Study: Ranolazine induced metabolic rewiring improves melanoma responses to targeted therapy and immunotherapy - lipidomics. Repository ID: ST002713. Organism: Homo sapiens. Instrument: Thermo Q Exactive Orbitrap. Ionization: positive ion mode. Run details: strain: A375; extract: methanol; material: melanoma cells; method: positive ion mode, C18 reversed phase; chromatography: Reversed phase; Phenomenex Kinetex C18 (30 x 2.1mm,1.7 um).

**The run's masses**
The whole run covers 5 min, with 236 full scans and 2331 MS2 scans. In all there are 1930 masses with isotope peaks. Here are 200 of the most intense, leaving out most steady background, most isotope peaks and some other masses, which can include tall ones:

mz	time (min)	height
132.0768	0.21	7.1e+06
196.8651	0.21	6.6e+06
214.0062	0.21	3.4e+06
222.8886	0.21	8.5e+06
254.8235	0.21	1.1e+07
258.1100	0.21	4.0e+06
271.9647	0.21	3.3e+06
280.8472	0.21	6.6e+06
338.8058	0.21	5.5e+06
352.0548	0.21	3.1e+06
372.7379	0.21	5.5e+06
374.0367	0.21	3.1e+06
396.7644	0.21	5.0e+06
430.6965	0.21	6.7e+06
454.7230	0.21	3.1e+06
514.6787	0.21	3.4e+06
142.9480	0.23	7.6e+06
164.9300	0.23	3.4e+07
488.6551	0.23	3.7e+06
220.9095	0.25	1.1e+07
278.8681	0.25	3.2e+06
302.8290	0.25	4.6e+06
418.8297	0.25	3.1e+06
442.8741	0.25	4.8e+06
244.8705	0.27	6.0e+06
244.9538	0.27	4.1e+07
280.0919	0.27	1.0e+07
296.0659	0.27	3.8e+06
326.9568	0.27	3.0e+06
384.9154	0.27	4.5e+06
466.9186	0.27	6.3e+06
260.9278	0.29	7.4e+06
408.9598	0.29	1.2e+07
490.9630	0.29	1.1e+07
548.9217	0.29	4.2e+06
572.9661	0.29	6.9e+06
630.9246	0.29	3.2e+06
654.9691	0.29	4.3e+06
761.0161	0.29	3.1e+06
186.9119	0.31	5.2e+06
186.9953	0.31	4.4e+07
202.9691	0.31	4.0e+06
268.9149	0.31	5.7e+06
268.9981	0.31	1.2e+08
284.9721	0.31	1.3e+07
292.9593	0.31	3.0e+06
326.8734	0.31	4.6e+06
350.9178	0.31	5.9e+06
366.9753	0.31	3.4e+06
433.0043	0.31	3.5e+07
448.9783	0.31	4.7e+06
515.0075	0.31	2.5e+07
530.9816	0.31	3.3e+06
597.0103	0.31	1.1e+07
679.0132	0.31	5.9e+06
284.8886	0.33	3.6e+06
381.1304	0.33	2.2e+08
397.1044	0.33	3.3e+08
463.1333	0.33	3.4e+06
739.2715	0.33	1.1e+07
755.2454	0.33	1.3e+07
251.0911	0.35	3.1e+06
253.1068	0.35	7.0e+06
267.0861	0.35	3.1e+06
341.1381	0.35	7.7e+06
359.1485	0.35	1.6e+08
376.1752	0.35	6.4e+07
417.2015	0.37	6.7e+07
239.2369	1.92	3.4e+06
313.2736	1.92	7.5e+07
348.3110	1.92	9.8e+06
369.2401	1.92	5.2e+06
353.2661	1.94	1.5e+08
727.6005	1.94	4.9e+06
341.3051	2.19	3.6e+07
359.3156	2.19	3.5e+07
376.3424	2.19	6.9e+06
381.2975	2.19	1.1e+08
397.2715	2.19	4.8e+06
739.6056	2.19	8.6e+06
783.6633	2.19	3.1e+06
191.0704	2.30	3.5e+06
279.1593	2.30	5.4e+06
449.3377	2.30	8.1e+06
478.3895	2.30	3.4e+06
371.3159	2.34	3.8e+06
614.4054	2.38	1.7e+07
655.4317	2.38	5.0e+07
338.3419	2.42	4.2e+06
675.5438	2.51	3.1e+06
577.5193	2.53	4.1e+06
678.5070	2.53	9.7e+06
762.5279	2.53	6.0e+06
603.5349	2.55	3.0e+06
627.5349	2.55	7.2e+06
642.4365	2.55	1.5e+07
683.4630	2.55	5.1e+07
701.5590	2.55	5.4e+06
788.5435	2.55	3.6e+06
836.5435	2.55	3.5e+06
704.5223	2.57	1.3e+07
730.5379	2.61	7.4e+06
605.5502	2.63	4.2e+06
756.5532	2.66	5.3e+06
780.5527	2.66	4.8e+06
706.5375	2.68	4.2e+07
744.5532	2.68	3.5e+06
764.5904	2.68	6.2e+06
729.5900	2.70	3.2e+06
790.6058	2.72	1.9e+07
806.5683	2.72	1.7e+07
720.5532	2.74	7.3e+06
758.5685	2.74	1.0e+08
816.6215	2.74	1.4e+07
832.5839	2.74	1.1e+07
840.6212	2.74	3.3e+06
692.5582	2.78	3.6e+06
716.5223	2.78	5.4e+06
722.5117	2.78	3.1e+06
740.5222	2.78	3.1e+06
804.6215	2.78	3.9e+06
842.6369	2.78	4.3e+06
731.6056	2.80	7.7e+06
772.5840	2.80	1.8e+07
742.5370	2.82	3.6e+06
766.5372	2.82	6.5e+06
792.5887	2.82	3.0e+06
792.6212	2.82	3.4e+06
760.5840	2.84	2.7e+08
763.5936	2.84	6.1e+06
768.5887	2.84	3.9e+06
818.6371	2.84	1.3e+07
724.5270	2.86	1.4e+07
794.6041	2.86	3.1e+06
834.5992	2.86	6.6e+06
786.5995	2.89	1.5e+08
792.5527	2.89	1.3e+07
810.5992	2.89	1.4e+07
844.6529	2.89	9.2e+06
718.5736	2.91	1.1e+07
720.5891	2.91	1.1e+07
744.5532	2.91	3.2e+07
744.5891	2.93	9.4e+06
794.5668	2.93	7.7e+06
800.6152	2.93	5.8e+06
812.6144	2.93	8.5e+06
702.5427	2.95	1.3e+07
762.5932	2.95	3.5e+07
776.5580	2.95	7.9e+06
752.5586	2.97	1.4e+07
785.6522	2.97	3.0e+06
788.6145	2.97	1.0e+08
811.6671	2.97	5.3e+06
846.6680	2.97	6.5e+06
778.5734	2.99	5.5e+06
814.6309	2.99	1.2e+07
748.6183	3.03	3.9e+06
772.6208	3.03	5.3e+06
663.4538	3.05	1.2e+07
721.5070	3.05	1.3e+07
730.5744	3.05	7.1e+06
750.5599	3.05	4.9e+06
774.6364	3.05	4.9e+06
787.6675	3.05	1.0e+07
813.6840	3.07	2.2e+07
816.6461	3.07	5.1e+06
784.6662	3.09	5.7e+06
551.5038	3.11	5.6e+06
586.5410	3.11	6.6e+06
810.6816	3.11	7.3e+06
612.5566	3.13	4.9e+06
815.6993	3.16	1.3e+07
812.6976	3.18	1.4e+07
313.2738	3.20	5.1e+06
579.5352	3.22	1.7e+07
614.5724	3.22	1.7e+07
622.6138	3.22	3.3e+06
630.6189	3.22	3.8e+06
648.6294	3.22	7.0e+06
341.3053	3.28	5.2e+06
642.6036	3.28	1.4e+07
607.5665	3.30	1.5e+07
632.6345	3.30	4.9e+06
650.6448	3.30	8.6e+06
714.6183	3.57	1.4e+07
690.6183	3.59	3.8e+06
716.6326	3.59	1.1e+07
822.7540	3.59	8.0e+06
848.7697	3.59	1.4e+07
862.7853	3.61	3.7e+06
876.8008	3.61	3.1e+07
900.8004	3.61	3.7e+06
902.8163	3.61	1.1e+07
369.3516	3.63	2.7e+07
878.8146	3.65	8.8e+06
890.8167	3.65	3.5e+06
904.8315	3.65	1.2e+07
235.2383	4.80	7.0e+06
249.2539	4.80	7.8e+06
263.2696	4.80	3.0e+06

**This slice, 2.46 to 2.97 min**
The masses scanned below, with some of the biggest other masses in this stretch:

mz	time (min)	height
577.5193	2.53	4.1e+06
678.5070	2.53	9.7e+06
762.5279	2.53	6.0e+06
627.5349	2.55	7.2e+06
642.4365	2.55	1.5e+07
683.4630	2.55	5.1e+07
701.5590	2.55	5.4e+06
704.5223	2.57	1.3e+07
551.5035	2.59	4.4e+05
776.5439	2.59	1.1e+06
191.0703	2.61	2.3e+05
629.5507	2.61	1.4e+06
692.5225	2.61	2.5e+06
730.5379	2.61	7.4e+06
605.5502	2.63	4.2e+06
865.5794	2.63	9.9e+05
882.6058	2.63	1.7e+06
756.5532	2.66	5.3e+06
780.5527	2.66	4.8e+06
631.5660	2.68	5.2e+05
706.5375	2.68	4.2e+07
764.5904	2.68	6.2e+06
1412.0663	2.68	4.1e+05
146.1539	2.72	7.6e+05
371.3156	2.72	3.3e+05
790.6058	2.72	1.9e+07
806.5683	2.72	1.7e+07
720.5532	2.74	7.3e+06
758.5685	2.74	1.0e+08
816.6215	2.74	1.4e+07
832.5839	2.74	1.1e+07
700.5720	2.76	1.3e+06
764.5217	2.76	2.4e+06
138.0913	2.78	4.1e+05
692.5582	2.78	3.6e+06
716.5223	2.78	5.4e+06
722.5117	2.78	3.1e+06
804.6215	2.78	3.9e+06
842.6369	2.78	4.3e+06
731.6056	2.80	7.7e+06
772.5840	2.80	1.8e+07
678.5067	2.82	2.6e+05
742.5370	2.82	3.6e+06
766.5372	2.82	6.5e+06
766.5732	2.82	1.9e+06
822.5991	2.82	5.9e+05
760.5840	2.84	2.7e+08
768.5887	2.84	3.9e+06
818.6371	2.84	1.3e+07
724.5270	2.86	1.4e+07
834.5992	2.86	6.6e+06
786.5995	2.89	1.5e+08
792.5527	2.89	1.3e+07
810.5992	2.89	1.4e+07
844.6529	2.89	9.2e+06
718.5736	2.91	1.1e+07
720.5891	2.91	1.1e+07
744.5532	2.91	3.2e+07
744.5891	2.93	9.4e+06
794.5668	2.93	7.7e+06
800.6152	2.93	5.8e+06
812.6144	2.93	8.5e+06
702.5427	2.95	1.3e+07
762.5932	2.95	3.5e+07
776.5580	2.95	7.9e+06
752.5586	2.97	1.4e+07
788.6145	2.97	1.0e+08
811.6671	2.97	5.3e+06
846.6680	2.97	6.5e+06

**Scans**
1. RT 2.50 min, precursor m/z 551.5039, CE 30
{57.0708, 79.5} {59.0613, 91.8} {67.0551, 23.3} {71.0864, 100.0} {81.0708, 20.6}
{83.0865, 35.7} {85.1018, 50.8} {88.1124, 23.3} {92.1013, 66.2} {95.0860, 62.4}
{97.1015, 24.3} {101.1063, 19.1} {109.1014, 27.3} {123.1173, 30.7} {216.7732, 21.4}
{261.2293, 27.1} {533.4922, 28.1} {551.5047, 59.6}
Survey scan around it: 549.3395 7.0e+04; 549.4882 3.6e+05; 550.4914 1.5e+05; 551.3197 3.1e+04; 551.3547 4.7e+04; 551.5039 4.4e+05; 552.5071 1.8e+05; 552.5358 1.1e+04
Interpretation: The ion is C35H67O4+. Likely class: Glycerolipids.
Fragment ions: 551.5047 = C35H67O4+ (precursor); 123.1173 = C9H15+; 109.1014 = C8H13+; 97.1015 = C7H13+; 95.0860 = C7H11+; 85.1018 = C6H13+; 83.0865 = C6H11+; 81.0708 = C6H9+; 71.0864 = C5H11+; 67.0551 = C5H7+; 57.0708 = C4H9+

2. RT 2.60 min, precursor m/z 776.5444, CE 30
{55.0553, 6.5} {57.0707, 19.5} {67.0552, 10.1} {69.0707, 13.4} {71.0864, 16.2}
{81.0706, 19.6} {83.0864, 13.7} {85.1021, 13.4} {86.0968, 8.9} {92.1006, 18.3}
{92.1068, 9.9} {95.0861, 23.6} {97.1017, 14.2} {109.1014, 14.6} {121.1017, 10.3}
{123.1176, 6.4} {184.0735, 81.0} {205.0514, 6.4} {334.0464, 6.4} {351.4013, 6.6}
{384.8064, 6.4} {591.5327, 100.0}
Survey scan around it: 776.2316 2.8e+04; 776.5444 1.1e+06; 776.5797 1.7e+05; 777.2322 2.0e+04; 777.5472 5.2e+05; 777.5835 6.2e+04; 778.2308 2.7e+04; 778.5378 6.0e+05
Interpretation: The ion is C41H79NO10P+. Likely class: Glycerophospholipids.
Fragment ions: 351.4013 = C25H51+; 205.0514 = C11H9O4+; 184.0735 = C5H15NO4P+; 123.1176 = C9H15+; 121.1017 = C9H13+; 109.1014 = C8H13+; 97.1017 = C7H13+; 95.0861 = C7H11+; 86.0968 = C5H12N+; 85.1021 = C6H13+; 83.0864 = C6H11+; 81.0706 = C6H9+; 71.0864 = C5H11+; 69.0707 = C5H9+; 67.0552 = C5H7+; 57.0707 = C4H9+; 55.0553 = C4H7+

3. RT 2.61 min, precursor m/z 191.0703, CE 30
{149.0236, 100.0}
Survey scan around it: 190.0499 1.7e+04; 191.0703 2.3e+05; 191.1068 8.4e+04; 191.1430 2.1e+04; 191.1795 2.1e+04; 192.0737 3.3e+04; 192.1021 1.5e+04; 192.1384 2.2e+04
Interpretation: The ion is C11H11O3+.
Fragment ions: 149.0236 = C8H5O3+

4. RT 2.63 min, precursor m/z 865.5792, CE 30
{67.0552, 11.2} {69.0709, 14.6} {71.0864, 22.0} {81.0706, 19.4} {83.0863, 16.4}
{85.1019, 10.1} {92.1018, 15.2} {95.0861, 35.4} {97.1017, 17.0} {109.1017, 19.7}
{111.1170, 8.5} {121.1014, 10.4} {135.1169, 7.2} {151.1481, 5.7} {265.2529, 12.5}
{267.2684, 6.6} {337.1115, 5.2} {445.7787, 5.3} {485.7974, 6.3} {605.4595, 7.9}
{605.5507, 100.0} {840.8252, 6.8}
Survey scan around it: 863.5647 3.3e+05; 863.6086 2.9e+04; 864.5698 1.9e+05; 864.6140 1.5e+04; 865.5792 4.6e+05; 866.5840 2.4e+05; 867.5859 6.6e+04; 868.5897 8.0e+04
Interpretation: The ion is C45H86O13P+. Likely class: Glycerophospholipids.
Fragment ions: 605.4595 = C33H66O7P+; 265.2529 = C18H33O+; 151.1481 = C11H19+; 135.1169 = C10H15+; 121.1014 = C9H13+; 111.1170 = C8H15+; 109.1017 = C8H13+; 97.1017 = C7H13+; 95.0861 = C7H11+; 85.1019 = C6H13+; 83.0863 = C6H11+; 81.0706 = C6H9+; 71.0864 = C5H11+; 69.0709 = C5H9+; 67.0552 = C5H7+

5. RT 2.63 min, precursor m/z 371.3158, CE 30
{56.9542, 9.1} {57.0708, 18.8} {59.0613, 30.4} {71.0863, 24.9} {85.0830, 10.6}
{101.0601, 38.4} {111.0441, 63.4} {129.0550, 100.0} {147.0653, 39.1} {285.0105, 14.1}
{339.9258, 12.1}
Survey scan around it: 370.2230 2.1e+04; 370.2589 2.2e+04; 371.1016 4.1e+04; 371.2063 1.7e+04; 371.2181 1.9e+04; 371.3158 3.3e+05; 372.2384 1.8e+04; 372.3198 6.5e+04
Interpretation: [M+H]+ of C22H42O4. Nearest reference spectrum Di(2-ethylhexyl) adipate, CCCCC(CC)COC(=O)CCCCC(=O)OCC(CC)CCCC; the fit is partial, so an isomer is as likely. Compound class: Lipids and lipid-like molecules / Fatty Acyls.
Fragment ions: 147.0653 = C6H11O4+; 129.0550 = C6H9O3+; 111.0441 = C6H7O2+; 101.0601 = C5H9O2+; 71.0863 = C5H11+; 57.0708 = C4H9+

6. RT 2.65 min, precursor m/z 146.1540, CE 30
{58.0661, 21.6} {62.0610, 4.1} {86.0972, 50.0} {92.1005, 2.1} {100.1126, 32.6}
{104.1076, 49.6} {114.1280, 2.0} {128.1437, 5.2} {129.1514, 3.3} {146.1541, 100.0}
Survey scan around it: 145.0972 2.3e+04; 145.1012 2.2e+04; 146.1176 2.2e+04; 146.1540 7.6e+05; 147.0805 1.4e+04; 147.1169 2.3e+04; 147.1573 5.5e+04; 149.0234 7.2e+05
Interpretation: C8H20NO+; most likely C8H19NO as [M+H]+. No structure assigned. Likely class: Organonitrogen compounds.
Fragment ions: 146.1541 = C8H20NO+ (precursor); 128.1437 = C8H18N+; 114.1280 = C7H16N+; 104.1076 = C5H14NO+; 100.1126 = C6H14N+; 86.0972 = C5H12N+; 62.0610 = C2H8NO+; 58.0661 = C3H8N+
Chance of each structure for C8H19NO [M+H]+: N-ethyl-N-propylpropan-1-amine oxide, CCC[N+]([O-])(CC)CCC 0.31; CCCC[N+](C)([O-])CCC (in silico) 0.06; something else 0.63

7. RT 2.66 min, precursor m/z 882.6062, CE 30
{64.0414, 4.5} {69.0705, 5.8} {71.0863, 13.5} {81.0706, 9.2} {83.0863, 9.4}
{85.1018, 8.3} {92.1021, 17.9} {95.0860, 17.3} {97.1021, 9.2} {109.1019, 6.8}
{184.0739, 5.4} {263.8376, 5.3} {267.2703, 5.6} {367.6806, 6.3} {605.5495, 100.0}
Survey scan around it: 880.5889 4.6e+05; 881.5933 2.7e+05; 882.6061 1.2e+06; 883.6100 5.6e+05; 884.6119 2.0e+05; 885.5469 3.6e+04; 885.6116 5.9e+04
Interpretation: phosphatidylinositol; PI 36:1; C45H85O13P; [M+NH4]+.
Fragment ions: 267.2703 = C18H35O+; 109.1019 = C8H13+; 97.1021 = C7H13+; 95.0860 = C7H11+; 85.1018 = C6H13+; 83.0863 = C6H11+; 81.0706 = C6H9+; 71.0863 = C5H11+; 69.0705 = C5H9+

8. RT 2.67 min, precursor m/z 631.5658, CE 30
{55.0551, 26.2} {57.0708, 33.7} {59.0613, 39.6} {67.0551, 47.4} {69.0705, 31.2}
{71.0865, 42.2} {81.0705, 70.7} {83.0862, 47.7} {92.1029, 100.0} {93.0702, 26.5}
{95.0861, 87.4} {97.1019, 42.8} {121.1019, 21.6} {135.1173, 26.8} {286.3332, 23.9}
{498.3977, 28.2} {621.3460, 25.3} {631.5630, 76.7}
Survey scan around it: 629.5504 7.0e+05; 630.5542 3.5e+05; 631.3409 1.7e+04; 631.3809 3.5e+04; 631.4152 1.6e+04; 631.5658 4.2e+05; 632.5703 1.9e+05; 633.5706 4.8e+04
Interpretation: Low-mass fragments fit 135.1173 C10H15+, 121.1019 C9H13+, 97.1019 C7H13+, 95.0861 C7H11+, 93.0702 C7H9+, 83.0862 C6H11+, 81.0705 C6H9+, 71.0865 C5H11+, 69.0705 C5H9+, 67.0551 C5H7+, 59.0613 C2H7N2+, 57.0708 C4H9+, 55.0551 C4H7+.

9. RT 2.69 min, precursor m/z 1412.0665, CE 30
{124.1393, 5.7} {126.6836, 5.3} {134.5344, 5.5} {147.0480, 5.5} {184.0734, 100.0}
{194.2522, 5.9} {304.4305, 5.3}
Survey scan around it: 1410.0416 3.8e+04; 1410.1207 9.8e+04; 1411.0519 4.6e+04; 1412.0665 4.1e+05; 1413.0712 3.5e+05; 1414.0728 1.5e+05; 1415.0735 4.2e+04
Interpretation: Likely the lipid PC 30:0 (C38H76NO8P, [2M+H]+). Another ion of the same compound would help confirm this.
Fragment ions: 184.0734 = C5H15NO4P+

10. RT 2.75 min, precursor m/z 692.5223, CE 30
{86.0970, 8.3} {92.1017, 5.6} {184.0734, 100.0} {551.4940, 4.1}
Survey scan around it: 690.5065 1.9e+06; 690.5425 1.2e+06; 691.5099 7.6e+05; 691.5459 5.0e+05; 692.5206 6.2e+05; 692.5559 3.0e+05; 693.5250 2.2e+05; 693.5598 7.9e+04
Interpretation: phosphatidylcholine; PC 29:0; C37H74NO8P; [M+H]+.
Fragment ions: 184.0734 = C5H15NO4P+; 86.0970 = C5H12N+

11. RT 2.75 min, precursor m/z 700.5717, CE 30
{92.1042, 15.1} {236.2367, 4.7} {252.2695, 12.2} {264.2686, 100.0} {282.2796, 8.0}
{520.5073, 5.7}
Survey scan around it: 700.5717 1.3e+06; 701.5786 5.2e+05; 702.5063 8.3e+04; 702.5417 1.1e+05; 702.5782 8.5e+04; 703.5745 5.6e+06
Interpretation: Fragments are those of a hexosylceramide. Mass fits HexCer 18:1;O2/16:0, C40H77NO8, as [M+H]+.
Fragment ions: 282.2796 = C18H36NO+; 252.2695 = C17H34N+

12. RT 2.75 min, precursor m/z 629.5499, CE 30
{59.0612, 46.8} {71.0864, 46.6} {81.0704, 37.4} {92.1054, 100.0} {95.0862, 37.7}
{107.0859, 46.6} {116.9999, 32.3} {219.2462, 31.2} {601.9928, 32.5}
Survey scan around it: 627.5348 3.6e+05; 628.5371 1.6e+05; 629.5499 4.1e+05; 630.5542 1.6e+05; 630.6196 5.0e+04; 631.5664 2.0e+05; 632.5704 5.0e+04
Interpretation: Ion formula probably C41H73O4+. Much of the strong signal is not assigned to this ion.

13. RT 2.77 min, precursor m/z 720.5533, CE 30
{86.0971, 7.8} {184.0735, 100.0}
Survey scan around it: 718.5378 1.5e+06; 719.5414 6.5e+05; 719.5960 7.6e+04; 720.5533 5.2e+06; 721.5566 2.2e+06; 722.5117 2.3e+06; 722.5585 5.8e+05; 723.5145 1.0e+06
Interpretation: [M+H]+ of PC 31:0, C39H78NO8P (rule-based lipid annotation).
Fragment ions: 184.0735 = C5H15NO4P+; 86.0971 = C5H12N+

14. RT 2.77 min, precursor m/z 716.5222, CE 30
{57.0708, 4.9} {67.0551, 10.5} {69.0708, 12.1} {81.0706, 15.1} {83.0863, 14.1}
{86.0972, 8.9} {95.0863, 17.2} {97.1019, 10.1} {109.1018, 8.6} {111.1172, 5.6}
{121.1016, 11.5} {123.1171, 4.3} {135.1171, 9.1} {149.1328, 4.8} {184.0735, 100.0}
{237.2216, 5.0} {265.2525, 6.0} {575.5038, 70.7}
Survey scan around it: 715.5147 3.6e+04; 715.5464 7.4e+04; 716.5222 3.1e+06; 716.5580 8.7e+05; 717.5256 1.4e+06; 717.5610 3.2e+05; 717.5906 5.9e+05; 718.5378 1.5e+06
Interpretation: The ion is C39H75NO8P+. Likely class: Glycerophospholipids.
Fragment ions: 575.5038 = C37H67O4+; 237.2216 = C16H29O+; 184.0735 = C5H15NO4P+; 149.1328 = C11H17+; 135.1171 = C10H15+; 123.1171 = C9H15+; 121.1016 = C9H13+; 111.1172 = C8H15+; 109.1018 = C8H13+; 97.1019 = C7H13+; 95.0863 = C7H11+; 86.0972 = C5H12N+; 83.0863 = C6H11+; 81.0706 = C6H9+; 69.0708 = C5H9+; 67.0551 = C5H7+; 57.0708 = C4H9+

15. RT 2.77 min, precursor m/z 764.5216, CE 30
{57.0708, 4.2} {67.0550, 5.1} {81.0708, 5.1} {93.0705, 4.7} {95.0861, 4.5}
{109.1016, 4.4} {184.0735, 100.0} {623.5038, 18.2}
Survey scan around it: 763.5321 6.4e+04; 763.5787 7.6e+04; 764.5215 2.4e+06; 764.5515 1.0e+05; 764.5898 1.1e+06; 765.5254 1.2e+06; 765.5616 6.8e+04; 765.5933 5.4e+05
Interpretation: The ion is C41H76NNaO8P+. Likely class: Glycerophospholipids. Another ion of the same compound would help confirm this.
Fragment ions: 623.5038 = C39H68NaO4+; 109.1016 = C8H13+; 95.0861 = C7H11+; 93.0705 = C7H9+; 81.0708 = C6H9+; 67.0550 = C5H7+; 57.0708 = C4H9+

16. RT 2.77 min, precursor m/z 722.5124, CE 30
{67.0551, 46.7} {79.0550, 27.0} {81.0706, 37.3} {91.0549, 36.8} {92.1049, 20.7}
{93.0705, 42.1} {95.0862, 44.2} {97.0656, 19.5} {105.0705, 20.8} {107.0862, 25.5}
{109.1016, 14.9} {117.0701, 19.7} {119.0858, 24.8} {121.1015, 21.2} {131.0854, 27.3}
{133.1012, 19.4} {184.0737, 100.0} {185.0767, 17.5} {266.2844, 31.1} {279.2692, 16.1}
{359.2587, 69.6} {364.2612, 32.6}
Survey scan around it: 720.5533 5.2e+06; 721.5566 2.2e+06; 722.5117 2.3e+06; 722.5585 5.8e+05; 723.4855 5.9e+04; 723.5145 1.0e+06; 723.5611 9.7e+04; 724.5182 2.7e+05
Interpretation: The ion is C41H73NO7P+. Likely class: Glycerophospholipids.
Fragment ions: 364.2612 = C22H36O4+•; 359.2587 = C23H35O3+; 279.2692 = C19H35O+; 184.0737 = C5H15NO4P+; 133.1012 = C10H13+; 131.0854 = C10H11+; 121.1015 = C9H13+; 119.0858 = C9H11+; 117.0701 = C9H9+; 109.1016 = C8H13+; 107.0862 = C8H11+; 105.0705 = C8H9+; 97.0656 = C6H9O+; 95.0862 = C7H11+; 93.0705 = C7H9+; 91.0549 = C7H7+; 81.0706 = C6H9+; 79.0550 = C6H7+; 67.0551 = C5H7+

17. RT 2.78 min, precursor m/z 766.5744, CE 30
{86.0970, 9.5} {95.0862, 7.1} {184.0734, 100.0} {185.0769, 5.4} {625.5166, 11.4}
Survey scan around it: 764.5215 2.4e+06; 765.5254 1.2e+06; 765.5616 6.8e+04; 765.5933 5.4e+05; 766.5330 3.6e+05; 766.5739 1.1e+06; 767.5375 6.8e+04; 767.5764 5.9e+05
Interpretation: ether phosphatidylcholine; PC O-36:5; C44H80NO7P; [M+H]+.
Fragment ions: 184.0734 = C5H15NO4P+; 95.0862 = C7H11+; 86.0970 = C5H12N+

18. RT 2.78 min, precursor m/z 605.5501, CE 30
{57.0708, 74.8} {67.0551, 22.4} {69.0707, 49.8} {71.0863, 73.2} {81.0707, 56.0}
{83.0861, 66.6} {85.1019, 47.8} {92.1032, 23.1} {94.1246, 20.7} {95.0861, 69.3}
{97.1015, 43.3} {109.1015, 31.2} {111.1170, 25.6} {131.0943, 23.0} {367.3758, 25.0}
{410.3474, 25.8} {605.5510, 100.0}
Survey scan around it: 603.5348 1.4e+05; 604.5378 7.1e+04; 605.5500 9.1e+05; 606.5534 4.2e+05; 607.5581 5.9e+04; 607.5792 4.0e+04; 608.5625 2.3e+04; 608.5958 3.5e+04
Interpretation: Ion formula probably C39H73O4+. Likely class: Glycerolipids.
Fragment ions: 605.5510 = C39H73O4+ (precursor); 111.1170 = C8H15+; 109.1015 = C8H13+; 97.1015 = C7H13+; 95.0861 = C7H11+; 85.1019 = C6H13+; 83.0861 = C6H11+; 81.0707 = C6H9+; 71.0863 = C5H11+; 69.0707 = C5H9+; 67.0551 = C5H7+; 57.0708 = C4H9+

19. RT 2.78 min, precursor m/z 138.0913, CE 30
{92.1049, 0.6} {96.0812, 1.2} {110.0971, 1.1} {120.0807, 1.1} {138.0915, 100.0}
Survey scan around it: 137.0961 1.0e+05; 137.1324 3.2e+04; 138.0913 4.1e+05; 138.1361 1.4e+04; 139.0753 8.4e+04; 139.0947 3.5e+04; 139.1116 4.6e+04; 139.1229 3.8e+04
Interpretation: The ion is C8H12NO+.
Fragment ions: 138.0915 = C8H12NO+ (precursor); 120.0807 = C8H10N+; 110.0971 = C7H12N+; 96.0812 = C6H10N+

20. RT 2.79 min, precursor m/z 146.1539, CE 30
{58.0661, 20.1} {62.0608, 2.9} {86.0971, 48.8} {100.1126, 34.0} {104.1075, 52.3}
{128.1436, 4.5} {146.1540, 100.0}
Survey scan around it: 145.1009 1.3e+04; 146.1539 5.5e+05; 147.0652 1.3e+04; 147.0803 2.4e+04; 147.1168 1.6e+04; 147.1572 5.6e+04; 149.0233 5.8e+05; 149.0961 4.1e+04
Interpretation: C8H20NO+; most likely C8H19NO as [M+H]+. No structure assigned. Likely class: Organonitrogen compounds.
Fragment ions: 146.1540 = C8H20NO+ (precursor); 128.1436 = C8H18N+; 104.1075 = C5H14NO+; 100.1126 = C6H14N+; 86.0971 = C5H12N+; 62.0608 = C2H8NO+; 58.0661 = C3H8N+
Chance of each structure for C8H19NO [M+H]+: N-ethyl-N-propylpropan-1-amine oxide, CCC[N+]([O-])(CC)CCC 0.31; CCCC[N+](C)([O-])CCC (in silico) 0.06; something else 0.63

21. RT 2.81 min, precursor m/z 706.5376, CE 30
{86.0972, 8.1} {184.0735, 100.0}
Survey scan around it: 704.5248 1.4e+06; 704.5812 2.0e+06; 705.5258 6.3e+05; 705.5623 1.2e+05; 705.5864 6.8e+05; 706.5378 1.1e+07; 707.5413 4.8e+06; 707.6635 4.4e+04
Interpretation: Comes out with scan 9, and together they fit one molecule, C38H76NO8P, as [2M+H]+ there and [M+H]+ here. [M+H]+ of PC 30:0, C38H76NO8P (rule-based lipid annotation).
Fragment ions: 184.0735 = C5H15NO4P+; 86.0972 = C5H12N+

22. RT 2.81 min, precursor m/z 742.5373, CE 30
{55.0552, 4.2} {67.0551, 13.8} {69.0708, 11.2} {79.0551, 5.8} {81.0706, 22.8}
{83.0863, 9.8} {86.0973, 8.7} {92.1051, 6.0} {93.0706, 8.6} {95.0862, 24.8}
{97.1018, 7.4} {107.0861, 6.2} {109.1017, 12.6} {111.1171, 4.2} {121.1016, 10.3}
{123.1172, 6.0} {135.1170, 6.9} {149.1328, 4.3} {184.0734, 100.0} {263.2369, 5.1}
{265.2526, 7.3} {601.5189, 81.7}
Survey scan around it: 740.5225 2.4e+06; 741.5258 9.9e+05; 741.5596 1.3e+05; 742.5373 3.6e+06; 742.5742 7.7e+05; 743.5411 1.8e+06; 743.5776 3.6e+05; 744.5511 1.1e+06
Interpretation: The ion is C39H78NNaO8P+. Likely class: Glycerophospholipids. Another ion of the same compound would help confirm this.
Fragment ions: 601.5189 = C37H70NaO4+; 265.2526 = C16H34NaO+; 263.2369 = C16H32NaO+; 149.1328 = C11H17+; 135.1170 = C10H15+; 123.1172 = C9H15+; 121.1016 = C9H13+; 111.1171 = C8H15+; 109.1017 = C8H13+; 107.0861 = C8H11+; 97.1018 = C7H13+; 95.0862 = C7H11+; 93.0706 = C7H9+; 86.0973 = C5H12N+; 83.0863 = C6H11+; 81.0706 = C6H9+; 79.0551 = C6H7+; 69.0708 = C5H9+; 67.0551 = C5H7+; 55.0552 = C4H7+

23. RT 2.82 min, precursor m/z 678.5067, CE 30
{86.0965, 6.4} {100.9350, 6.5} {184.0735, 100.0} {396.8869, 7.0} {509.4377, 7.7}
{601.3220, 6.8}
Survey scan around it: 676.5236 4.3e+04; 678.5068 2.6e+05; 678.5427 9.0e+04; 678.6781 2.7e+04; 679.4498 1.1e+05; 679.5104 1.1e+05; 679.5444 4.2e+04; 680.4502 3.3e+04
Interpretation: phosphatidylcholine; PC 28:0; C36H72NO8P; [M+H]+.
Fragment ions: 184.0735 = C5H15NO4P+; 86.0965 = C5H12N+

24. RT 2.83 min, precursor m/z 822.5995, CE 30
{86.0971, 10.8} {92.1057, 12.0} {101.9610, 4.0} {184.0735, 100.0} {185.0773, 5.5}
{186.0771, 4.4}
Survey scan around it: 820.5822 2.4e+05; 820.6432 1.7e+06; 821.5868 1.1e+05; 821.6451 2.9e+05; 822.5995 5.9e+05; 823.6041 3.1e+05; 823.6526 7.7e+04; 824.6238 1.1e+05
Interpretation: Ion formula probably C45H86NNaO8P+. Likely class: Glycerophospholipids. Another ion of the same compound would help confirm this.
Fragment ions: 86.0971 = C5H12N+

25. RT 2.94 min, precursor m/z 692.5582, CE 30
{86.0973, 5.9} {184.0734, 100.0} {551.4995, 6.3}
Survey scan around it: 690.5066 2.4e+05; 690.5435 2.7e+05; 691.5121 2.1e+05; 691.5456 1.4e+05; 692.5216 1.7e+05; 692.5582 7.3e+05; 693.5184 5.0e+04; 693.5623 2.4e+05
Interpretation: Lipid: PC O-30:0 (C38H78NO7P, [M+H]+).
Fragment ions: 184.0734 = C5H15NO4P+; 86.0973 = C5H12N+

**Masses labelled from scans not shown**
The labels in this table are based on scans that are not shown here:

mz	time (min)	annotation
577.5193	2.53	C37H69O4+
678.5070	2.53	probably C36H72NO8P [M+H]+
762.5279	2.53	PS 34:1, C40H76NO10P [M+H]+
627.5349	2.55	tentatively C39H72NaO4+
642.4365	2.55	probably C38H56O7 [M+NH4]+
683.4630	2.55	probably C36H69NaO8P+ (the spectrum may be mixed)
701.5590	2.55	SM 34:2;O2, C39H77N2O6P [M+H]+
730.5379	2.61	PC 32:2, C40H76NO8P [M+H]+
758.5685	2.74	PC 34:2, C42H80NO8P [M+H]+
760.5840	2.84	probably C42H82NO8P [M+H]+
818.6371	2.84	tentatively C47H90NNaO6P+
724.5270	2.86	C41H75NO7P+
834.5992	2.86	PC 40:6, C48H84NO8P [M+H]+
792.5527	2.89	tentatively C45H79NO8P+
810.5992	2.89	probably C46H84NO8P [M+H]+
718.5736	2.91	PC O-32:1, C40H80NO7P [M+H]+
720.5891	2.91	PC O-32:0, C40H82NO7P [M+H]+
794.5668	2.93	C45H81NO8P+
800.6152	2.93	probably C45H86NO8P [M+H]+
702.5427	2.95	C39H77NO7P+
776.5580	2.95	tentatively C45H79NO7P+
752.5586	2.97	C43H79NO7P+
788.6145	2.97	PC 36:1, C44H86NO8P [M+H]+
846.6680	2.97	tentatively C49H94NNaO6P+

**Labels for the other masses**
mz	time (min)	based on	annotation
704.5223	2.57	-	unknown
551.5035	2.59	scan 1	C35H67O4+
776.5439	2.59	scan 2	C41H79NO10P+
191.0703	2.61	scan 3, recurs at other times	C11H11O3+ (perhaps background, or a peak's tail)
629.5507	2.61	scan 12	tentatively C41H73O4+ (the spectrum may be mixed)
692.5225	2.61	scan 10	PC 29:0, C37H74NO8P [M+H]+
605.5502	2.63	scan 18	tentatively C39H73O4+
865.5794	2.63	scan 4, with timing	probably [M+H]+ of the molecule that gives 882.6058 (PI 36:1)
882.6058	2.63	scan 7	PI 36:1, C45H85O13P [M+NH4]+
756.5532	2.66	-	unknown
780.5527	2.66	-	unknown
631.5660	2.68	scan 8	unknown
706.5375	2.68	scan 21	PC 30:0, C38H76NO8P [M+H]+
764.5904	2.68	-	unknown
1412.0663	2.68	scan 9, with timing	probably [2M+H]+ of the molecule that gives 706.5375 (PC 30:0)
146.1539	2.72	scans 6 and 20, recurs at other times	probably C8H19NO [M+H]+ (perhaps background, or a peak's tail)
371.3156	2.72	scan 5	tentatively Di(2-ethylhexyl) adipate or an isomer, C22H42O4 [M+H]+, usually a lab contaminant
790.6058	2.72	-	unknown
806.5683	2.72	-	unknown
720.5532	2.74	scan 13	PC 31:0, C39H78NO8P [M+H]+
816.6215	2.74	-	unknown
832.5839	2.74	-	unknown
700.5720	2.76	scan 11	HexCer 18:1;O2/16:0, C40H77NO8 [M+H]+
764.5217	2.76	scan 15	probably C41H76NNaO8P+
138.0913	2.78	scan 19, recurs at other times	C8H12NO+ (perhaps background, or a peak's tail)
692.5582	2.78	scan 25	PC O-30:0, C38H78NO7P [M+H]+
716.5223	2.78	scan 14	C39H75NO8P+
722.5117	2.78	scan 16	C41H73NO7P+
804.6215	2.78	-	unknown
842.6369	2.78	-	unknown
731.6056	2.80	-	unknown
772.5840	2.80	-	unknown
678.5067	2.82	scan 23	PC 28:0, C36H72NO8P [M+H]+
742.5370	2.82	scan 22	probably C39H78NNaO8P+
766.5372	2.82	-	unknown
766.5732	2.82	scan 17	PC O-36:5, C44H80NO7P [M+H]+
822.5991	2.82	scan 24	tentatively C45H86NNaO8P+
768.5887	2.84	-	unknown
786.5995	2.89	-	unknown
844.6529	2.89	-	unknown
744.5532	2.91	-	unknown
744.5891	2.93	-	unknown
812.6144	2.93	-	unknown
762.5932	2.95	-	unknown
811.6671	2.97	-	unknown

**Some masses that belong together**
- At 2.63 min, 2 masses probably come from one molecule, PI 36:1 (C45H85O13P): 882.6058 [M+NH4]+ and 865.5794 [M+H]+.
- At 2.68 min, 2 masses probably come from one molecule, PC 30:0 (C38H76NO8P): 706.5375 [M+H]+ and 1412.0663 [2M+H]+.